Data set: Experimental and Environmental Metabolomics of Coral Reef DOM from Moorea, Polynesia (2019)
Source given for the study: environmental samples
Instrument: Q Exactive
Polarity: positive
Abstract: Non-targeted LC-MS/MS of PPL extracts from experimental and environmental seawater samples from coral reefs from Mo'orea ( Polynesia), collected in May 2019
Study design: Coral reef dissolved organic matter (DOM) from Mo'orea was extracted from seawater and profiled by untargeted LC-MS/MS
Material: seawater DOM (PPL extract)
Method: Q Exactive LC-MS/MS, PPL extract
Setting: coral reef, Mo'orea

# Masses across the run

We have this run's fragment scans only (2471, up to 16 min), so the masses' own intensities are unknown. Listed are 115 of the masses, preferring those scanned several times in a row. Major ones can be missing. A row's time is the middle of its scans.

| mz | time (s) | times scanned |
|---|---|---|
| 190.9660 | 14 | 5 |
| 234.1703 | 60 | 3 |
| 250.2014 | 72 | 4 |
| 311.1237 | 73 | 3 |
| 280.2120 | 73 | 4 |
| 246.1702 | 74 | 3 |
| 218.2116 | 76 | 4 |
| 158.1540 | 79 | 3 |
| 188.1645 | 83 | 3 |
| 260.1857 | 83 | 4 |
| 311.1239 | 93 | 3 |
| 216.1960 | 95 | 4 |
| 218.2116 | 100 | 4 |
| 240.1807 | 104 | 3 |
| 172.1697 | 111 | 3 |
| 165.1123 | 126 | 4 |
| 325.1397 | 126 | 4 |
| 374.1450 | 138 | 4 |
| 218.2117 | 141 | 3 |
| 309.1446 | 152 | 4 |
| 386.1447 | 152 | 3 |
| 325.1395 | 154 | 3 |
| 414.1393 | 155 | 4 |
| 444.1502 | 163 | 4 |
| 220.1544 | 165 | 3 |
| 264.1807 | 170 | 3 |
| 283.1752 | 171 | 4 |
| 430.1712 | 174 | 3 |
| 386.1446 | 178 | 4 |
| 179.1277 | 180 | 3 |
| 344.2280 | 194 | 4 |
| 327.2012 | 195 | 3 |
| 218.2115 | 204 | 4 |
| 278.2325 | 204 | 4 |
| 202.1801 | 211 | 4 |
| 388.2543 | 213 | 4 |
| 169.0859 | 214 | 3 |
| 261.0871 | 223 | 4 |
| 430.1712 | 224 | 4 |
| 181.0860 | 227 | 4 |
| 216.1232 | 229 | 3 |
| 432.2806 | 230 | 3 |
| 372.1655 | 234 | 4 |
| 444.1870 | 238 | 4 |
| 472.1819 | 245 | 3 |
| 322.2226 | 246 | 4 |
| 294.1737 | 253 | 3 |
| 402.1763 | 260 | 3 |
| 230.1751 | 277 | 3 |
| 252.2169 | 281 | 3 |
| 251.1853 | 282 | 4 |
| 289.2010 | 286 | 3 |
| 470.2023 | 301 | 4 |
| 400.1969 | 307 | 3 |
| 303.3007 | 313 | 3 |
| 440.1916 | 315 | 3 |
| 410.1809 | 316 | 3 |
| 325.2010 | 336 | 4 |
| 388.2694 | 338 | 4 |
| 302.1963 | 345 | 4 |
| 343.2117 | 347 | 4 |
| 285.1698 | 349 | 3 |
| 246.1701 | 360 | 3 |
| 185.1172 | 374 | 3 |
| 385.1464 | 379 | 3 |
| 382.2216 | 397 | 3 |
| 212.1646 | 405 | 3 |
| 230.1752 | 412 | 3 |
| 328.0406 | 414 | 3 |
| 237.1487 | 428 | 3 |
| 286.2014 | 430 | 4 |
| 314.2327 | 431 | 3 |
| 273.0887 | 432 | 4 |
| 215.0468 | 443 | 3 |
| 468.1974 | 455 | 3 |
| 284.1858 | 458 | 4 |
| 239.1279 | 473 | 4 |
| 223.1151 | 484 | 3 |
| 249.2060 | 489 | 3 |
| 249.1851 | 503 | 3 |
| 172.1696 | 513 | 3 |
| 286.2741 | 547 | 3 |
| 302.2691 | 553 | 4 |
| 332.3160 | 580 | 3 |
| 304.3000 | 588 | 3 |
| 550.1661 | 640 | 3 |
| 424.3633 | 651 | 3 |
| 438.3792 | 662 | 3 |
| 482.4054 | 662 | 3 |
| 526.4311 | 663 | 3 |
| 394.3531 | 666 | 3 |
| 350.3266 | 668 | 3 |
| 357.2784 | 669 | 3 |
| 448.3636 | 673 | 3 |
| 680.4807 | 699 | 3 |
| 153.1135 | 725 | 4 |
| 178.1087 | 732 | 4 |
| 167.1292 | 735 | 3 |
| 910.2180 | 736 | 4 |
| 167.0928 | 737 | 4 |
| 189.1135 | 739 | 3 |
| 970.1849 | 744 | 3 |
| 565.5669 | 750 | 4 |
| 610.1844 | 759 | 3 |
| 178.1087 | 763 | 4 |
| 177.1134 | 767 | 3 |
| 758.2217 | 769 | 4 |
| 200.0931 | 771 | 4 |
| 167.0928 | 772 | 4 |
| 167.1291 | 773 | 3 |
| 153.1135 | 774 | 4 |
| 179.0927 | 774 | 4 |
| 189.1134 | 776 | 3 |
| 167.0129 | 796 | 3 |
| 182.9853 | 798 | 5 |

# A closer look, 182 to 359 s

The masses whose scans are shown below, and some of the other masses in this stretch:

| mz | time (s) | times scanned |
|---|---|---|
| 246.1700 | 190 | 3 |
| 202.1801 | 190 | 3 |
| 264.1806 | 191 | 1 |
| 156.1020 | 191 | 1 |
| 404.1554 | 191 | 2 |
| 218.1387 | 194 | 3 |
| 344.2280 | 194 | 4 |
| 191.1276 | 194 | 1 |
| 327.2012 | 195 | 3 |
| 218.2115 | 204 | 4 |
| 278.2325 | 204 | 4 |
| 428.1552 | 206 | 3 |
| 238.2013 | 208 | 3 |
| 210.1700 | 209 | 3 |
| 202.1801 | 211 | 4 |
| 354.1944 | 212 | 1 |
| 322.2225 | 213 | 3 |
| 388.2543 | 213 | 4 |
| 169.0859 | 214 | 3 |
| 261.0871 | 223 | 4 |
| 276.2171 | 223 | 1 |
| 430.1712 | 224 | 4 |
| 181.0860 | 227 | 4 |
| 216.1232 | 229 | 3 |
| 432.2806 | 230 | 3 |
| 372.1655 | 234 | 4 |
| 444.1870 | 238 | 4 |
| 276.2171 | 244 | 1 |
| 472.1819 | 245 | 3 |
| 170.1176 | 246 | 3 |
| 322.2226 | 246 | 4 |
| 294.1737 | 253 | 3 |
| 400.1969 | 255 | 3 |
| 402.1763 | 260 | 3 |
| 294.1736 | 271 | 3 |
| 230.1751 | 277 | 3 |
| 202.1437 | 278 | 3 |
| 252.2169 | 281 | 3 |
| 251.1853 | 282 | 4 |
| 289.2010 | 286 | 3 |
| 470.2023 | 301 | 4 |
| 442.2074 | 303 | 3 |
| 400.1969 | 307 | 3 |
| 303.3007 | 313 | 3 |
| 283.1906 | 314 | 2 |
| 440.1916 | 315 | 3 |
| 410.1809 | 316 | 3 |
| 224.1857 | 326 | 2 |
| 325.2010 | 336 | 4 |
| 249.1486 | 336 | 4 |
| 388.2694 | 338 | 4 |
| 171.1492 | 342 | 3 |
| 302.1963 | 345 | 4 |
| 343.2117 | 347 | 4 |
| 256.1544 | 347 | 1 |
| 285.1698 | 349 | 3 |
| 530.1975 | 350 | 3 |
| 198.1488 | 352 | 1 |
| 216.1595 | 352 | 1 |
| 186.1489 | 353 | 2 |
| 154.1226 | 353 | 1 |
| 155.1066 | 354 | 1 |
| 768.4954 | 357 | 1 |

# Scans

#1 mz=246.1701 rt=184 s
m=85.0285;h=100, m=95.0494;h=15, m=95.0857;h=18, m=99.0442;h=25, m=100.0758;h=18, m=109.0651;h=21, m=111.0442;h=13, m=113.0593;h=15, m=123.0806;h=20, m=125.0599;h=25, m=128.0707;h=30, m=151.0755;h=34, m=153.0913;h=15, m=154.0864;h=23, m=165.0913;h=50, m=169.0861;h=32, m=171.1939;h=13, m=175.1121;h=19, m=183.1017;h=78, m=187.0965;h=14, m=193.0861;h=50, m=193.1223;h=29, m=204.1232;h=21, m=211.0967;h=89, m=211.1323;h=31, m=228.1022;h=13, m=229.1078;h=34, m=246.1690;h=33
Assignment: Composition C12H24NO4+; not identified further.
Peak formulas, by exact mass: 246.1690 precursor | 211.1323 C12H19O3+ | 204.1232 C9H18NO4+ | 193.1223 C12H17O2+ | 187.0965 C9H15O4+ | 183.1017 C10H15O3+ | 175.1121 C12H15O+ | 169.0861 C9H13O3+ | 165.0913 C10H13O2+ | 153.0913 C9H13O2+ | 151.0755 C9H11O2+ | 125.0599 C7H9O2+ | 123.0806 C8H11O+ | 113.0593 C6H9O2+ | 111.0442 C6H7O2+ | 109.0651 C7H9O+ | 99.0442 C5H7O2+ | 95.0857 C7H11+ | 95.0494 C6H7O+ | 85.0285 C4H5O2+

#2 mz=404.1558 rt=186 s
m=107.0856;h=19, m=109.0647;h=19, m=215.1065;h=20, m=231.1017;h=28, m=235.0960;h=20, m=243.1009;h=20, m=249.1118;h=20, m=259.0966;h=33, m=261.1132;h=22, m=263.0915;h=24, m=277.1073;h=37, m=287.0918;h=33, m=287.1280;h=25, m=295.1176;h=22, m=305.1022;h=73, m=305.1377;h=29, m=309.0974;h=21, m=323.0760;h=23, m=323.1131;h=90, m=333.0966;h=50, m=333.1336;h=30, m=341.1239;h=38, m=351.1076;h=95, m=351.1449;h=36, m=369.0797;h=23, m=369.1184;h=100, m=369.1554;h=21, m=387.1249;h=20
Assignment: Ion C17H26NO10+, likely [M+NH4]+ of C17H22O10; structure open.
Peak formulas, by exact mass: 369.1184 C17H21O9+ | 351.1076 C17H19O8+ | 341.1239 C16H21O8+ | 333.0966 C17H17O7+ | 323.1131 C16H19O7+ | 323.0760 C15H15O8+ | 309.0974 C15H17O7+ | 305.1022 C16H17O6+ | 295.1176 C15H19O6+ | 287.0918 C16H15O5+ | 277.1073 C15H17O5+ | 263.0915 C14H15O5+ | 261.1132 C15H17O4+ | 259.0966 C15H15O4+ | 249.1118 C14H17O4+ | 243.1009 C15H15O3+ | 235.0960 C13H15O4+ | 231.1017 C14H15O3+ | 215.1065 C14H15O2+ | 109.0647 C7H9O+ | 107.0856 C8H11+

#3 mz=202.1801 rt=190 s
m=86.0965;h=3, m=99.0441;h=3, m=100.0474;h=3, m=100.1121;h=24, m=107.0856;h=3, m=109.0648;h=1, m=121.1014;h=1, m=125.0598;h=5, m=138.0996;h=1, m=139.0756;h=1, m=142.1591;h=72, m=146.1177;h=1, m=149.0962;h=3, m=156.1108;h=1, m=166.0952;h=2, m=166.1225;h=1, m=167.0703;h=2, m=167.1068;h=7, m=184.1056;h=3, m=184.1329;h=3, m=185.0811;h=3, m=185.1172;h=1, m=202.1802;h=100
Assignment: Ion C11H24NO2+, likely [M+H]+ of C11H23NO2; structure open.
Peak formulas, by exact mass: 202.1802 precursor | 142.1591 C9H20N+ | 100.1121 C6H14N+ | 99.0441 C5H7O2+ | 86.0965 C5H12N+

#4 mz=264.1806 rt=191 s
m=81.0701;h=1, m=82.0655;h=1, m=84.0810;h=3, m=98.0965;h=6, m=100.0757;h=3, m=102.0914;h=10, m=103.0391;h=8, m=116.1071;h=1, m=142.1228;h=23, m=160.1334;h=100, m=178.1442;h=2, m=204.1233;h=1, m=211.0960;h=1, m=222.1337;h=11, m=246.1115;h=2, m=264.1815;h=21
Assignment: Composition C12H26NO5+; not identified further.
Peak formulas, by exact mass: 264.1815 precursor | 222.1337 C9H20NO5+ | 160.1334 C8H18NO2+ | 142.1228 C8H16NO+ | 103.0391 C4H7O3+ | 102.0914 C5H12NO+ | 98.0965 C6H12N+

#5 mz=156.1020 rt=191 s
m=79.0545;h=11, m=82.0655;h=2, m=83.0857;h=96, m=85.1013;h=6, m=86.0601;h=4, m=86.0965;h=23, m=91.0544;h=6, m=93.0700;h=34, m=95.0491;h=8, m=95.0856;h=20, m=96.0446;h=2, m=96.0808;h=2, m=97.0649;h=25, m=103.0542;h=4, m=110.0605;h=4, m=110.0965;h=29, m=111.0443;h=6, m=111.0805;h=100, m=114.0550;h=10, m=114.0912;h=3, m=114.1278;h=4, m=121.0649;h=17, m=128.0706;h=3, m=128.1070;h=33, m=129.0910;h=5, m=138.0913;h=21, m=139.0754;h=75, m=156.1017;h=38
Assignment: Composition C8H14NO2+; not identified further.
Peak formulas, by exact mass: 156.1017 precursor | 139.0754 C8H11O2+ | 138.0913 C8H12NO+ | 129.0910 C7H13O2+ | 128.1070 C7H14NO+ | 121.0649 C8H9O+ | 114.0550 C5H8NO2+ | 111.0805 C7H11O+ | 111.0443 C6H7O2+ | 110.0965 C7H12N+ | 110.0605 C6H8NO+ | 97.0649 C6H9O+ | 95.0856 C7H11+ | 95.0491 C6H7O+ | 93.0700 C7H9+ | 91.0544 C7H7+ | 86.0965 C5H12N+ | 86.0601 C4H8NO+ | 85.1013 C6H13+ | 83.0857 C6H11+ | 79.0545 C6H7+

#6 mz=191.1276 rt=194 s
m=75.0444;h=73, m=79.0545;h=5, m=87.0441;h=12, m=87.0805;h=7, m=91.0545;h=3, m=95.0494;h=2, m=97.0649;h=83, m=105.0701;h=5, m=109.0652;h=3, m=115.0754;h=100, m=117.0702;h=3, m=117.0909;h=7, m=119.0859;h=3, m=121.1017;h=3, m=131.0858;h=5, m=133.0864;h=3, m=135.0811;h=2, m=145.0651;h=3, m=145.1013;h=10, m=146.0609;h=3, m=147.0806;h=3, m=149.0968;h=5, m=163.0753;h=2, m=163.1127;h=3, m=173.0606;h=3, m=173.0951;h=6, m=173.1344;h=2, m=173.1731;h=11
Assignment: Composition C9H19O4+; not identified further.
Peak formulas, by exact mass: 117.0909 C6H13O2+ | 115.0754 C6H11O2+ | 105.0701 C8H9+ | 97.0649 C6H9O+ | 87.0805 C5H11O+ | 87.0441 C4H7O2+ | 79.0545 C6H7+ | 75.0444 C3H7O2+

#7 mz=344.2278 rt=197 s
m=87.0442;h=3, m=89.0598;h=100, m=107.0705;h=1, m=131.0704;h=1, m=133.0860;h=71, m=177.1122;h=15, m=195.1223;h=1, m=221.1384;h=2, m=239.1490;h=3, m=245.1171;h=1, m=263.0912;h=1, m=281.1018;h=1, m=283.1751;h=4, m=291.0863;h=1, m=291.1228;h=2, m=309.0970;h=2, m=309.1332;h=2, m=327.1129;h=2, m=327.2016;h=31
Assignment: C14H30O8, seen as [M+NH4]+; assigned to heptaethylene glycol, OCCOCCOCCOCCOCCOCCOCCO.
Peak formulas, by exact mass: 327.2016 C14H31O8+ | 177.1122 C8H17O4+ from *CCOCCOCCOCCO | 133.0860 C6H13O3+ from *CCOCCOCCO | 89.0598 C4H9O2+ from *CCOCCO
Candidates for C14H30O8 [M+NH4]+, with the chance of each: heptaethylene glycol, OCCOCCOCCOCCOCCOCCOCCO: 0.96 | something else: 0.04

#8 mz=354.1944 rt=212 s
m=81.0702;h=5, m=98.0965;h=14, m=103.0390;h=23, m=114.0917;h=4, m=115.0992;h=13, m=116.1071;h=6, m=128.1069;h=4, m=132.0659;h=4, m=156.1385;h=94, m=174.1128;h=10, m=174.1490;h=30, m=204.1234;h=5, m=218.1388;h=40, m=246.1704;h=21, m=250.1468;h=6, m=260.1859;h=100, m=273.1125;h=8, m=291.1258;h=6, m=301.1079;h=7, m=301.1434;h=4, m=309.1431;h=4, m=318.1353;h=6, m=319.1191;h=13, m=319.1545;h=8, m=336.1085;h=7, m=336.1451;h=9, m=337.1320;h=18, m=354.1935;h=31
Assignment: The ion is best explained as C15H32NO6S+.
Peak formulas, by exact mass: 354.1935 precursor | 291.1258 C13H23O5S+ | 260.1859 C13H26NO4+ | 250.1468 C11H24NO3S+ | 246.1704 C12H24NO4+ | 218.1388 C10H20NO4+ | 204.1234 C9H18NO4+ | 174.1490 C9H20NO2+ | 174.1128 C8H16NO3+ | 156.1385 C9H18NO+ | 132.0659 C5H10NO3+ | 116.1071 C6H14NO+ | 114.0917 C6H12NO+ | 103.0390 C4H7O3+ | 98.0965 C6H12N+ | 81.0702 C6H9+

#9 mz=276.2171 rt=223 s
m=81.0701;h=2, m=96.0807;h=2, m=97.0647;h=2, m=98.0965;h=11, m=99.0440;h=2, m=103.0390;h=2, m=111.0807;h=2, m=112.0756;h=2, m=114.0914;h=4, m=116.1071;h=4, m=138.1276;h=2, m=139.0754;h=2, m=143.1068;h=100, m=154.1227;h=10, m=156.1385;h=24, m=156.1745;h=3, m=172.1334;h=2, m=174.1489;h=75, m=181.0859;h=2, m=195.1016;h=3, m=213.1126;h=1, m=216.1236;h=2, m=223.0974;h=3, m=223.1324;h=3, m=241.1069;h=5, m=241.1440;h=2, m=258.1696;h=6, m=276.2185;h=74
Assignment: Tentative composition C14H30NO4+.
Peak formulas, by exact mass: 276.2185 precursor | 174.1489 C9H20NO2+ | 156.1385 C9H18NO+ | 143.1068 C8H15O2+ | 98.0965 C6H12N+

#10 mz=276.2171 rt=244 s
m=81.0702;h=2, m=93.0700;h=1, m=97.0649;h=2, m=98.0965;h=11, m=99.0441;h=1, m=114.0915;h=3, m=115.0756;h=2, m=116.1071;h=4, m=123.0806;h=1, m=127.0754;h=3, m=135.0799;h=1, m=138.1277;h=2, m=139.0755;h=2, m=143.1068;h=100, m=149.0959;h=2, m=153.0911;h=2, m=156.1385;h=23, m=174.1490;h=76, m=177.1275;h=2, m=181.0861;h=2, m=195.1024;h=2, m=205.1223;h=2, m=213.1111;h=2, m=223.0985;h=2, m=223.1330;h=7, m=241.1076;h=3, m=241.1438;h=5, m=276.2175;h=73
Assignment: Tentative composition C14H30NO4+.
Peak formulas, by exact mass: 276.2175 precursor | 174.1490 C9H20NO2+ | 156.1385 C9H18NO+ | 143.1068 C8H15O2+ | 116.1071 C6H14NO+ | 98.0965 C6H12N+

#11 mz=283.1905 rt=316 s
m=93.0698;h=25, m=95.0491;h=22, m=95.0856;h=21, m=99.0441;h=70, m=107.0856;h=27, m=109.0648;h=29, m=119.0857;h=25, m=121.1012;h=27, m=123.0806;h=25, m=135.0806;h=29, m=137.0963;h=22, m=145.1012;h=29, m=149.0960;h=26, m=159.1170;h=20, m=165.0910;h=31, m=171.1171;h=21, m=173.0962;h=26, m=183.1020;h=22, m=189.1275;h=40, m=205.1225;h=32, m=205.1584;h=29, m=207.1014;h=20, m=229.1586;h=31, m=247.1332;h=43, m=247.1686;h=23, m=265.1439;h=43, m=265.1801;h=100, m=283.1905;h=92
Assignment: Ion C16H27O4+, likely [M+H]+ of C16H26O4; structure open.
Peak formulas, by exact mass: 283.1905 precursor | 265.1801 C16H25O3+ | 247.1686 C16H23O2+ | 229.1586 C16H21O+ | 205.1584 C14H21O+ | 205.1225 C13H17O2+ | 189.1275 C13H17O+ | 183.1020 C10H15O3+ | 171.1171 C13H15+ | 165.0910 C10H13O2+ | 149.0960 C10H13O+ | 145.1012 C11H13+ | 137.0963 C9H13O+ | 135.0806 C9H11O+ | 123.0806 C8H11O+ | 121.1012 C9H13+ | 119.0857 C9H11+ | 109.0648 C7H9O+ | 107.0856 C8H11+ | 99.0441 C5H7O2+ | 95.0856 C7H11+ | 95.0491 C6H7O+ | 93.0698 C7H9+

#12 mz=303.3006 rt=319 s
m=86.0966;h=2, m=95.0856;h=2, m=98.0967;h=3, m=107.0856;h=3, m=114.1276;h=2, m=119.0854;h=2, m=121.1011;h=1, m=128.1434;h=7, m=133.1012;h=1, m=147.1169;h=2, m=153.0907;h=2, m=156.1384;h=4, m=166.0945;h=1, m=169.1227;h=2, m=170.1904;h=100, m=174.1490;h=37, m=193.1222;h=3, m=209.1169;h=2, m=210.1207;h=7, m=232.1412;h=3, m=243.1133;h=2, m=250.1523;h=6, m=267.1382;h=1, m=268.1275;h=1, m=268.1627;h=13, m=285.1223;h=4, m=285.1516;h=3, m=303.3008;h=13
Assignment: Ion C17H39N2O2+, likely [M+H]+ of C17H38N2O2; structure open. Class: Organonitrogen compounds.
Peak formulas, by exact mass: 303.3008 precursor | 174.1490 C9H20NO2+ | 170.1904 C11H24N+ | 156.1384 C9H18NO+ | 128.1434 C8H18N+
Candidates for C17H38N2O2 [M+H]+, with the chance of each: CCCCN(CCCC)CC(C)N(CC(C)O)CC(C)O: 0.11 | CCCCN(CCCC)C(C)CN(CC(C)O)CC(C)O: 0.03 | CCCCN(CCCC)C(CC)N(CC(C)O)CC(C)O (in silico): 0.03 | CCCCN(CCCC)CCCN(CC(C)O)CC(C)O: 0.03 | something else: 0.80

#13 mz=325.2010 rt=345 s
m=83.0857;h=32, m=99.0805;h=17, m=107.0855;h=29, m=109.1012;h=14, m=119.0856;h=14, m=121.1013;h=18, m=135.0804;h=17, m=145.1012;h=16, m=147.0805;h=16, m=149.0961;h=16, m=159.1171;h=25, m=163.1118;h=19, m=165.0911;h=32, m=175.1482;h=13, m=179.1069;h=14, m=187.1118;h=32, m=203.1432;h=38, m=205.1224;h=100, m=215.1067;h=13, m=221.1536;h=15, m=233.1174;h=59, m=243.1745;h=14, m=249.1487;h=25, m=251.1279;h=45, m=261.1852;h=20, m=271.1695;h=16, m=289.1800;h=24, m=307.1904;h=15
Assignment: Composition C18H29O5+; not identified further.
Peak formulas, by exact mass: 307.1904 C18H27O4+ | 289.1800 C18H25O3+ | 271.1695 C18H23O2+ | 261.1852 C17H25O2+ | 251.1279 C14H19O4+ | 249.1487 C15H21O3+ | 243.1745 C17H23O+ | 221.1536 C14H21O2+ | 205.1224 C13H17O2+ | 203.1432 C14H19O+ | 179.1069 C11H15O2+ | 175.1482 C13H19+ | 165.0911 C10H13O2+ | 163.1118 C11H15O+ | 159.1171 C12H15+ | 149.0961 C10H13O+ | 147.0805 C10H11O+ | 145.1012 C11H13+ | 135.0804 C9H11O+ | 121.1013 C9H13+ | 119.0856 C9H11+ | 109.1012 C8H13+ | 107.0855 C8H11+ | 99.0805 C6H11O+ | 83.0857 C6H11+

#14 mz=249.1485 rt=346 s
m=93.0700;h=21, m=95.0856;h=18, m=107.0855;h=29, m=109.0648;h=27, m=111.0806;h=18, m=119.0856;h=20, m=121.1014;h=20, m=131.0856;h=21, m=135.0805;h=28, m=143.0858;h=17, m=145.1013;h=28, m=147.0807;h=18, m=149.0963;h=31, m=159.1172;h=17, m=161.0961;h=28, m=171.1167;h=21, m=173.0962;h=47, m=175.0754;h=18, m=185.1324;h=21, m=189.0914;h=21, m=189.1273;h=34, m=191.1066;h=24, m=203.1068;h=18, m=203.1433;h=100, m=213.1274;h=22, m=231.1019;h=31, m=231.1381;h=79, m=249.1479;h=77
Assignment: Composition C15H21O3+; not identified further.
Peak formulas, by exact mass: 249.1479 precursor | 231.1381 C15H19O2+ | 213.1274 C15H17O+ | 203.1433 C14H19O+ | 203.1068 C13H15O2+ | 191.1066 C12H15O2+ | 189.1273 C13H17O+ | 189.0914 C12H13O2+ | 185.1324 C14H17+ | 175.0754 C11H11O2+ | 173.0962 C12H13O+ | 171.1167 C13H15+ | 161.0961 C11H13O+ | 159.1172 C12H15+ | 149.0963 C10H13O+ | 147.0807 C10H11O+ | 145.1013 C11H13+ | 143.0858 C11H11+ | 135.0805 C9H11O+ | 131.0856 C10H11+ | 121.1014 C9H13+ | 119.0856 C9H11+ | 111.0806 C7H11O+ | 109.0648 C7H9O+ | 107.0855 C8H11+ | 95.0856 C7H11+ | 93.0700 C7H9+

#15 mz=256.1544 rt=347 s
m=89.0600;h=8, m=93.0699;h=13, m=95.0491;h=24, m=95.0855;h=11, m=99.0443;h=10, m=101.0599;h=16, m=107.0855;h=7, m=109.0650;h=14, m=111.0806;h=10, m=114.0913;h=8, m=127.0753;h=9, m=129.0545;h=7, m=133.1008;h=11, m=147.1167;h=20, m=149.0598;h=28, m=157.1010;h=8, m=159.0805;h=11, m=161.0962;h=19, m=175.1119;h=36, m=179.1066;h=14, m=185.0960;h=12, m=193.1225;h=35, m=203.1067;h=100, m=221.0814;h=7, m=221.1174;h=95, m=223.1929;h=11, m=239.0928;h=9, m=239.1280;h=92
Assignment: Composition C13H22NO4+; not identified further. This ion alone may not settle the call.
Peak formulas, by exact mass: 239.1280 C13H19O4+ | 221.1174 C13H17O3+ | 203.1067 C13H15O2+ | 193.1225 C12H17O2+ | 185.0960 C13H13O+ | 179.1066 C11H15O2+ | 175.1119 C12H15O+ | 161.0962 C11H13O+ | 159.0805 C11H11O+ | 157.1010 C12H13+ | 147.1167 C11H15+ | 133.1008 C10H13+ | 129.0545 C6H9O3+ | 127.0753 C7H11O2+ | 111.0806 C7H11O+ | 109.0650 C7H9O+ | 107.0855 C8H11+ | 101.0599 C5H9O2+ | 99.0443 C5H7O2+ | 95.0855 C7H11+ | 95.0491 C6H7O+ | 93.0699 C7H9+ | 89.0600 C4H9O2+

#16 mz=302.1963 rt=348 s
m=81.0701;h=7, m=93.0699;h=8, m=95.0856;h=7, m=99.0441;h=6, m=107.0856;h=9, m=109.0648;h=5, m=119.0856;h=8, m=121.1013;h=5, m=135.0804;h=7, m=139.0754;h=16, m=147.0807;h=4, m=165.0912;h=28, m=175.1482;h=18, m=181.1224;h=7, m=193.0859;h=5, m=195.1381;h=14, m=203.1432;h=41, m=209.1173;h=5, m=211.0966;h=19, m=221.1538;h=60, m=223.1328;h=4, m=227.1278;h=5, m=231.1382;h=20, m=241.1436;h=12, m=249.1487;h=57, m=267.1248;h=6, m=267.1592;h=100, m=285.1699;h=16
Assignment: Ion C15H28NO5+, likely [M+NH4]+ of C15H24O5; structure open.
Peak formulas, by exact mass: 285.1699 C15H25O5+ | 267.1592 C15H23O4+ | 249.1487 C15H21O3+ | 241.1436 C13H21O4+ | 231.1382 C15H19O2+ | 227.1278 C12H19O4+ | 223.1328 C13H19O3+ | 221.1538 C14H21O2+ | 209.1173 C12H17O3+ | 203.1432 C14H19O+ | 195.1381 C12H19O2+ | 181.1224 C11H17O2+ | 175.1482 C13H19+ | 165.0912 C10H13O2+ | 147.0807 C10H11O+ | 139.0754 C8H11O2+ | 135.0804 C9H11O+ | 121.1013 C9H13+ | 119.0856 C9H11+ | 109.0648 C7H9O+ | 107.0856 C8H11+ | 99.0441 C5H7O2+ | 95.0856 C7H11+ | 93.0699 C7H9+ | 81.0701 C6H9+

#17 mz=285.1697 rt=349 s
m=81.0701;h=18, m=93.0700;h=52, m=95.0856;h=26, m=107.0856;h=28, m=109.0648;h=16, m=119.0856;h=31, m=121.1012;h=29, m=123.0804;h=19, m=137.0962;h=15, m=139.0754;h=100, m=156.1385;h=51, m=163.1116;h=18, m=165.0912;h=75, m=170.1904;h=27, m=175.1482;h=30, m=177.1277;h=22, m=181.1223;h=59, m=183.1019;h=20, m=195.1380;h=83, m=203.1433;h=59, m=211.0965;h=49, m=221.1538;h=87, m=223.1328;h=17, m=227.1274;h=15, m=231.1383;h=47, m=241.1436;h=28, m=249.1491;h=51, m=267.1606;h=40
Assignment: Elutes with scan 16, and together they fit one molecule, C15H24O5, as [M+NH4]+ there and [M+H]+ here. So this ion is probably C15H25O5+.
Peak formulas, by exact mass: 249.1491 C15H21O3+ | 241.1436 C13H21O4+ | 231.1383 C15H19O2+ | 227.1274 C12H19O4+ | 223.1328 C13H19O3+ | 221.1538 C14H21O2+ | 211.0965 C11H15O4+ | 203.1433 C14H19O+ | 195.1380 C12H19O2+ | 183.1019 C10H15O3+ | 181.1223 C11H17O2+ | 177.1277 C12H17O+ | 175.1482 C13H19+ | 165.0912 C10H13O2+ | 163.1116 C11H15O+ | 139.0754 C8H11O2+ | 137.0962 C9H13O+ | 123.0804 C8H11O+ | 121.1012 C9H13+ | 119.0856 C9H11+ | 109.0648 C7H9O+ | 107.0856 C8H11+ | 95.0856 C7H11+ | 93.0700 C7H9+ | 81.0701 C6H9+

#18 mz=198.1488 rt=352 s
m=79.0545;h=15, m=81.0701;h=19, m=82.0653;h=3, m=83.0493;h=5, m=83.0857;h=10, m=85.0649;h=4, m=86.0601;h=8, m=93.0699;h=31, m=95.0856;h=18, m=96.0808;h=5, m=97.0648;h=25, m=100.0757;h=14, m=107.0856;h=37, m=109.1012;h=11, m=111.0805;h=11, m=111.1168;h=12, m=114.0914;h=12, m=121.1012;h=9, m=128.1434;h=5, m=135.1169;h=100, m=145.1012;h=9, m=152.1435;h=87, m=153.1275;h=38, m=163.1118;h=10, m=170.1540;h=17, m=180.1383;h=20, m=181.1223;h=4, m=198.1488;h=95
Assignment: Composition C11H20NO2+; not identified further.
Peak formulas, by exact mass: 198.1488 precursor | 181.1223 C11H17O2+ | 180.1383 C11H18NO+ | 170.1540 C10H20NO+ | 163.1118 C11H15O+ | 153.1275 C10H17O+ | 152.1435 C10H18N+ | 145.1012 C11H13+ | 135.1169 C10H15+ | 128.1434 C8H18N+ | 121.1012 C9H13+ | 114.0914 C6H12NO+ | 111.1168 C8H15+ | 111.0805 C7H11O+ | 109.1012 C8H13+ | 107.0856 C8H11+ | 100.0757 C5H10NO+ | 97.0648 C6H9O+ | 96.0808 C6H10N+ | 95.0856 C7H11+ | 93.0699 C7H9+ | 86.0601 C4H8NO+ | 85.0649 C5H9O+ | 83.0857 C6H11+ | 83.0493 C5H7O+ | 81.0701 C6H9+ | 79.0545 C6H7+

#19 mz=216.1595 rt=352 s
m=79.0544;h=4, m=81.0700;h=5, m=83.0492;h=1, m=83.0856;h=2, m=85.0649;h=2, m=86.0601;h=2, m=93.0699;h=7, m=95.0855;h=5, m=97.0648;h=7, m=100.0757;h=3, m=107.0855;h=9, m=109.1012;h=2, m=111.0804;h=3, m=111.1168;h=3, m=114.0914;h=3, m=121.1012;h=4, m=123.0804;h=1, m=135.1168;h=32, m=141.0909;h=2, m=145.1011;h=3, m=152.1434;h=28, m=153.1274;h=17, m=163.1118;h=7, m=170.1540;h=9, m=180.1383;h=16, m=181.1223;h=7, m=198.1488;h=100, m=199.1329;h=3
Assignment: Level 3: related to the [M+H]+ ion of a known compound, CCCC(C)CC(CN)CC(=O)O, with +CO (+27.9949 Da). That gives C11H21NO3 ([M+H]+). The formula is firmer than the structure.
Peak formulas, by exact mass: 199.1329 C11H19O3+ | 198.1488 C11H20NO2+ | 181.1223 C11H17O2+ | 180.1383 C11H18NO+ | 170.1540 C10H20NO+ | 163.1118 C11H15O+ | 153.1274 C10H17O+ | 152.1434 C10H18N+ | 135.1168 C10H15+ | 123.0804 C8H11O+ | 111.1168 C8H15+ | 111.0804 C7H11O+ | 109.1012 C8H13+ | 107.0855 C8H11+ | 100.0757 C5H10NO+ | 97.0648 C6H9O+ | 95.0855 C7H11+ | 93.0699 C7H9+ | 85.0649 C5H9O+ | 83.0856 C6H11+ | 83.0492 C5H7O+ | 81.0700 C6H9+ | 79.0544 C6H7+

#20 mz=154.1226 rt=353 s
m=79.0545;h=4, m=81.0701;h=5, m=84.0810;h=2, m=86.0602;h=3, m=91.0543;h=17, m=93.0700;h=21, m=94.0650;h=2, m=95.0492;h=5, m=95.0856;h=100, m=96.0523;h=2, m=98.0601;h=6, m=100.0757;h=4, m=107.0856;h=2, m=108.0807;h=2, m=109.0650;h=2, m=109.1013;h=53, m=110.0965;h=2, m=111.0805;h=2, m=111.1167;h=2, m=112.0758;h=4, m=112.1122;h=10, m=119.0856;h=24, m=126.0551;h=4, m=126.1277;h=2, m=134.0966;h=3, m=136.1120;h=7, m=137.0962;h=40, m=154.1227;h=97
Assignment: Composition C9H16NO+; not identified further.
Peak formulas, by exact mass: 154.1227 precursor | 137.0962 C9H13O+ | 136.1120 C9H14N+ | 119.0856 C9H11+ | 112.1122 C7H14N+ | 112.0758 C6H10NO+ | 109.1013 C8H13+ | 100.0757 C5H10NO+ | 98.0601 C5H8NO+ | 95.0856 C7H11+ | 95.0492 C6H7O+ | 93.0700 C7H9+ | 91.0543 C7H7+ | 81.0701 C6H9+

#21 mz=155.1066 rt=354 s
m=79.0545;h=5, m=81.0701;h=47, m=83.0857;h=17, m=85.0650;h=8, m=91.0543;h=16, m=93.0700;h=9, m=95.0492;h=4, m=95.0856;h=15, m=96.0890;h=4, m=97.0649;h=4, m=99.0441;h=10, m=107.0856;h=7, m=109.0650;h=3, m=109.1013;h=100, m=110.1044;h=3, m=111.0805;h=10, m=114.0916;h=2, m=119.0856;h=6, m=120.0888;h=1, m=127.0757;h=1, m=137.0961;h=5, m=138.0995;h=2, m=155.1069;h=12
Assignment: Composition C9H15O2+; not identified further.
Peak formulas, by exact mass: 155.1069 precursor | 137.0961 C9H13O+ | 119.0856 C9H11+ | 111.0805 C7H11O+ | 109.1013 C8H13+ | 107.0856 C8H11+ | 99.0441 C5H7O2+ | 95.0856 C7H11+ | 95.0492 C6H7O+ | 93.0700 C7H9+ | 91.0543 C7H7+ | 85.0650 C5H9O+ | 83.0857 C6H11+ | 81.0701 C6H9+ | 79.0545 C6H7+

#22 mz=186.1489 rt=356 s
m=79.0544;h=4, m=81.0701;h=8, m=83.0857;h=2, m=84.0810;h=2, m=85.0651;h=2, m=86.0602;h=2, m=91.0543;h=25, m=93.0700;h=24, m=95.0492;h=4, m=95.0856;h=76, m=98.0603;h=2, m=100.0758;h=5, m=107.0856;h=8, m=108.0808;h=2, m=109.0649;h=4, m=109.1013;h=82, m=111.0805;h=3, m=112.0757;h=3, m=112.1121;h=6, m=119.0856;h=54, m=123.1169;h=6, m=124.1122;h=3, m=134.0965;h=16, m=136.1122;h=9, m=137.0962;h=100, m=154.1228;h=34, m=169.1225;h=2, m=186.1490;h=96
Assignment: Composition C10H20NO2+; not identified further.
Peak formulas, by exact mass: 186.1490 precursor | 154.1228 C9H16NO+ | 137.0962 C9H13O+ | 136.1122 C9H14N+ | 134.0965 C9H12N+ | 123.1169 C9H15+ | 119.0856 C9H11+ | 112.1121 C7H14N+ | 109.1013 C8H13+ | 109.0649 C7H9O+ | 107.0856 C8H11+ | 100.0758 C5H10NO+ | 95.0856 C7H11+ | 93.0700 C7H9+ | 91.0543 C7H7+ | 81.0701 C6H9+ | 79.0544 C6H7+

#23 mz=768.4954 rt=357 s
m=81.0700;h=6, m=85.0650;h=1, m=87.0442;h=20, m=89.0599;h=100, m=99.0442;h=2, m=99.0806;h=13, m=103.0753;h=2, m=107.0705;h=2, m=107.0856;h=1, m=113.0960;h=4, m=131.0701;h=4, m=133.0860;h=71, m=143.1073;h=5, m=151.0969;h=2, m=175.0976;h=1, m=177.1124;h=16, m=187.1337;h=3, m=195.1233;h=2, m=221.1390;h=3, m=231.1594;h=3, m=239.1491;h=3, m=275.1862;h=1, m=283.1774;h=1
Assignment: Ion C34H74NO17+, likely [M+NH4]+ of C34H70O17; structure open. Class: Organooxygen compounds.
Peak formulas, by exact mass: 177.1124 C8H17O4+ | 143.1073 C8H15O2+ | 133.0860 C6H13O3+ | 131.0701 C6H11O3+ | 113.0960 C7H13O+ | 99.0806 C6H11O+ | 89.0599 C4H9O2+ | 87.0442 C4H7O2+ | 81.0700 C6H9+
Candidates for C34H70O17 [M+NH4]+, with the chance of each: CCC(CO)(COCCOCCOCCOCCOCCOCCOCCO)COCCOCCOCCOCCOCCOCCOCCO (in silico): 0.07 | CCC(COCCOCCOCCOCCO)(COCCOCCOCCOCCOCCO)COCCOCCOCCOCCOCCO (in silico): 0.04 | something else: 0.89

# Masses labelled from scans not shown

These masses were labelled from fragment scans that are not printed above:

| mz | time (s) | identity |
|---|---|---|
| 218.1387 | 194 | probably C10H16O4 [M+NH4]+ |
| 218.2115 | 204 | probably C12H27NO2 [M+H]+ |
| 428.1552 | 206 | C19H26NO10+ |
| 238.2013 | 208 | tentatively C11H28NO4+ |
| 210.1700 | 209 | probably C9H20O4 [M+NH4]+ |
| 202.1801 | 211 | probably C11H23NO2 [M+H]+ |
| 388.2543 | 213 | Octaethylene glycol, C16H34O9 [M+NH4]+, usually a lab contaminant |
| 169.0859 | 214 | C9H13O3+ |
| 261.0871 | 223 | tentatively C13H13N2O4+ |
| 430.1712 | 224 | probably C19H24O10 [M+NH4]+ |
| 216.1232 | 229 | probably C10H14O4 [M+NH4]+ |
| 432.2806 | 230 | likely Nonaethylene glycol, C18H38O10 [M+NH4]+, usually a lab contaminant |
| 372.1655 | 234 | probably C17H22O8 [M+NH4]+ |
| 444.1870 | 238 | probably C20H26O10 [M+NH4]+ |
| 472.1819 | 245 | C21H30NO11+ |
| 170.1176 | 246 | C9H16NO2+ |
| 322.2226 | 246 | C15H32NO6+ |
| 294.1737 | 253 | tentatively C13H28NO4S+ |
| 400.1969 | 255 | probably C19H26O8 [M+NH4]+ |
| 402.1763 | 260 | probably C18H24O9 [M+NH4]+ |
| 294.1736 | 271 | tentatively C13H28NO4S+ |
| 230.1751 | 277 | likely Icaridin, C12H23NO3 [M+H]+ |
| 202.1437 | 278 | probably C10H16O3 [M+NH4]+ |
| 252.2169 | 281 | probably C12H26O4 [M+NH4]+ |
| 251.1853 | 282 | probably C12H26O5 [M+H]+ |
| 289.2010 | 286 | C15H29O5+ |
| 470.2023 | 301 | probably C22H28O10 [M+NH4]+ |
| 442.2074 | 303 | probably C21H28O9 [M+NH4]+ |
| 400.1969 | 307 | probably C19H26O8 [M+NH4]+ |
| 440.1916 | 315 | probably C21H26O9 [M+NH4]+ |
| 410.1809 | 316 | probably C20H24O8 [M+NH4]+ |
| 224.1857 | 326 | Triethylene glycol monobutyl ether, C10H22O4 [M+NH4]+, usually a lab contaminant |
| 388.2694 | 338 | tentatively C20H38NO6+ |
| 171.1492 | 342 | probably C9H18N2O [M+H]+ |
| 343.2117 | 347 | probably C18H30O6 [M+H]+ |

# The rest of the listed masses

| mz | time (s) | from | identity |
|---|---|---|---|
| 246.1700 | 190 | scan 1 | C12H24NO4+ |
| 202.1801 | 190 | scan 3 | probably C11H23NO2 [M+H]+ |
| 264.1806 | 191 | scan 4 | C12H26NO5+ |
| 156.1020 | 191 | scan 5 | C8H14NO2+ |
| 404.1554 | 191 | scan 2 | probably C17H22O10 [M+NH4]+ |
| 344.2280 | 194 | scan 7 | heptaethylene glycol, C14H30O8 [M+NH4]+, usually a lab contaminant |
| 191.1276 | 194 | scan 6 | C9H19O4+ |
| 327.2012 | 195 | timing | probably [M+H]+ of the molecule that gives 344.2280 (heptaethylene glycol), usually a lab contaminant |
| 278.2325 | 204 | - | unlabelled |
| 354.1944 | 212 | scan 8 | C15H32NO6S+ |
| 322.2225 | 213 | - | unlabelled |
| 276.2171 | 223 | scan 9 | tentatively C14H30NO4+ |
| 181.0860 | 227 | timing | probably [M+H-H2O]+ of the molecule that gives 216.1232 (C10H14O4) |
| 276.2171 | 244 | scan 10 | tentatively C14H30NO4+ |
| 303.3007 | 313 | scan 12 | probably C17H38N2O2 [M+H]+ |
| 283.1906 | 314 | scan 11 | probably C16H26O4 [M+H]+ |
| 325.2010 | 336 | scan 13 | C18H29O5+ |
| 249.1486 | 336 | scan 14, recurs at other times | C15H21O3+ (perhaps background, or a peak's tail) |
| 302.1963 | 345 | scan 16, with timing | probably [M+NH4]+ of the molecule that gives 285.1698 (C15H24O5) |
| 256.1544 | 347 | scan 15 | probably C13H22NO4+ |
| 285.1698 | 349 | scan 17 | probably C15H24O5 [M+H]+ |
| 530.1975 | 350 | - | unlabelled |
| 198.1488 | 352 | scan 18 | C11H20NO2+ |
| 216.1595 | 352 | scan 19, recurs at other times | probably C11H21NO3 [M+H]+ (perhaps background, or a peak's tail) |
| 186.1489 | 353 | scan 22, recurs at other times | C10H20NO2+ (perhaps background, or a peak's tail) |
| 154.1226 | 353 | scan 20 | C9H16NO+ |
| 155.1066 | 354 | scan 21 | C9H15O2+ |
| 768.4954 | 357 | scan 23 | probably C34H70O17 [M+NH4]+, in a PEG-type series, so probably a contaminant |

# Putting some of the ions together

- At 194 s, 2 masses probably come from one molecule, heptaethylene glycol (C14H30O8), usually a lab contaminant: 344.2280 [M+NH4]+ and 327.2012 [M+H]+.
- At 229 s, 2 masses probably come from one molecule, C10H14O4: 216.1232 [M+NH4]+ and 181.0860 [M+H-H2O]+.
- At 349 s, 2 masses probably come from one molecule, C15H24O5: 285.1698 [M+H]+ and 302.1963 [M+NH4]+.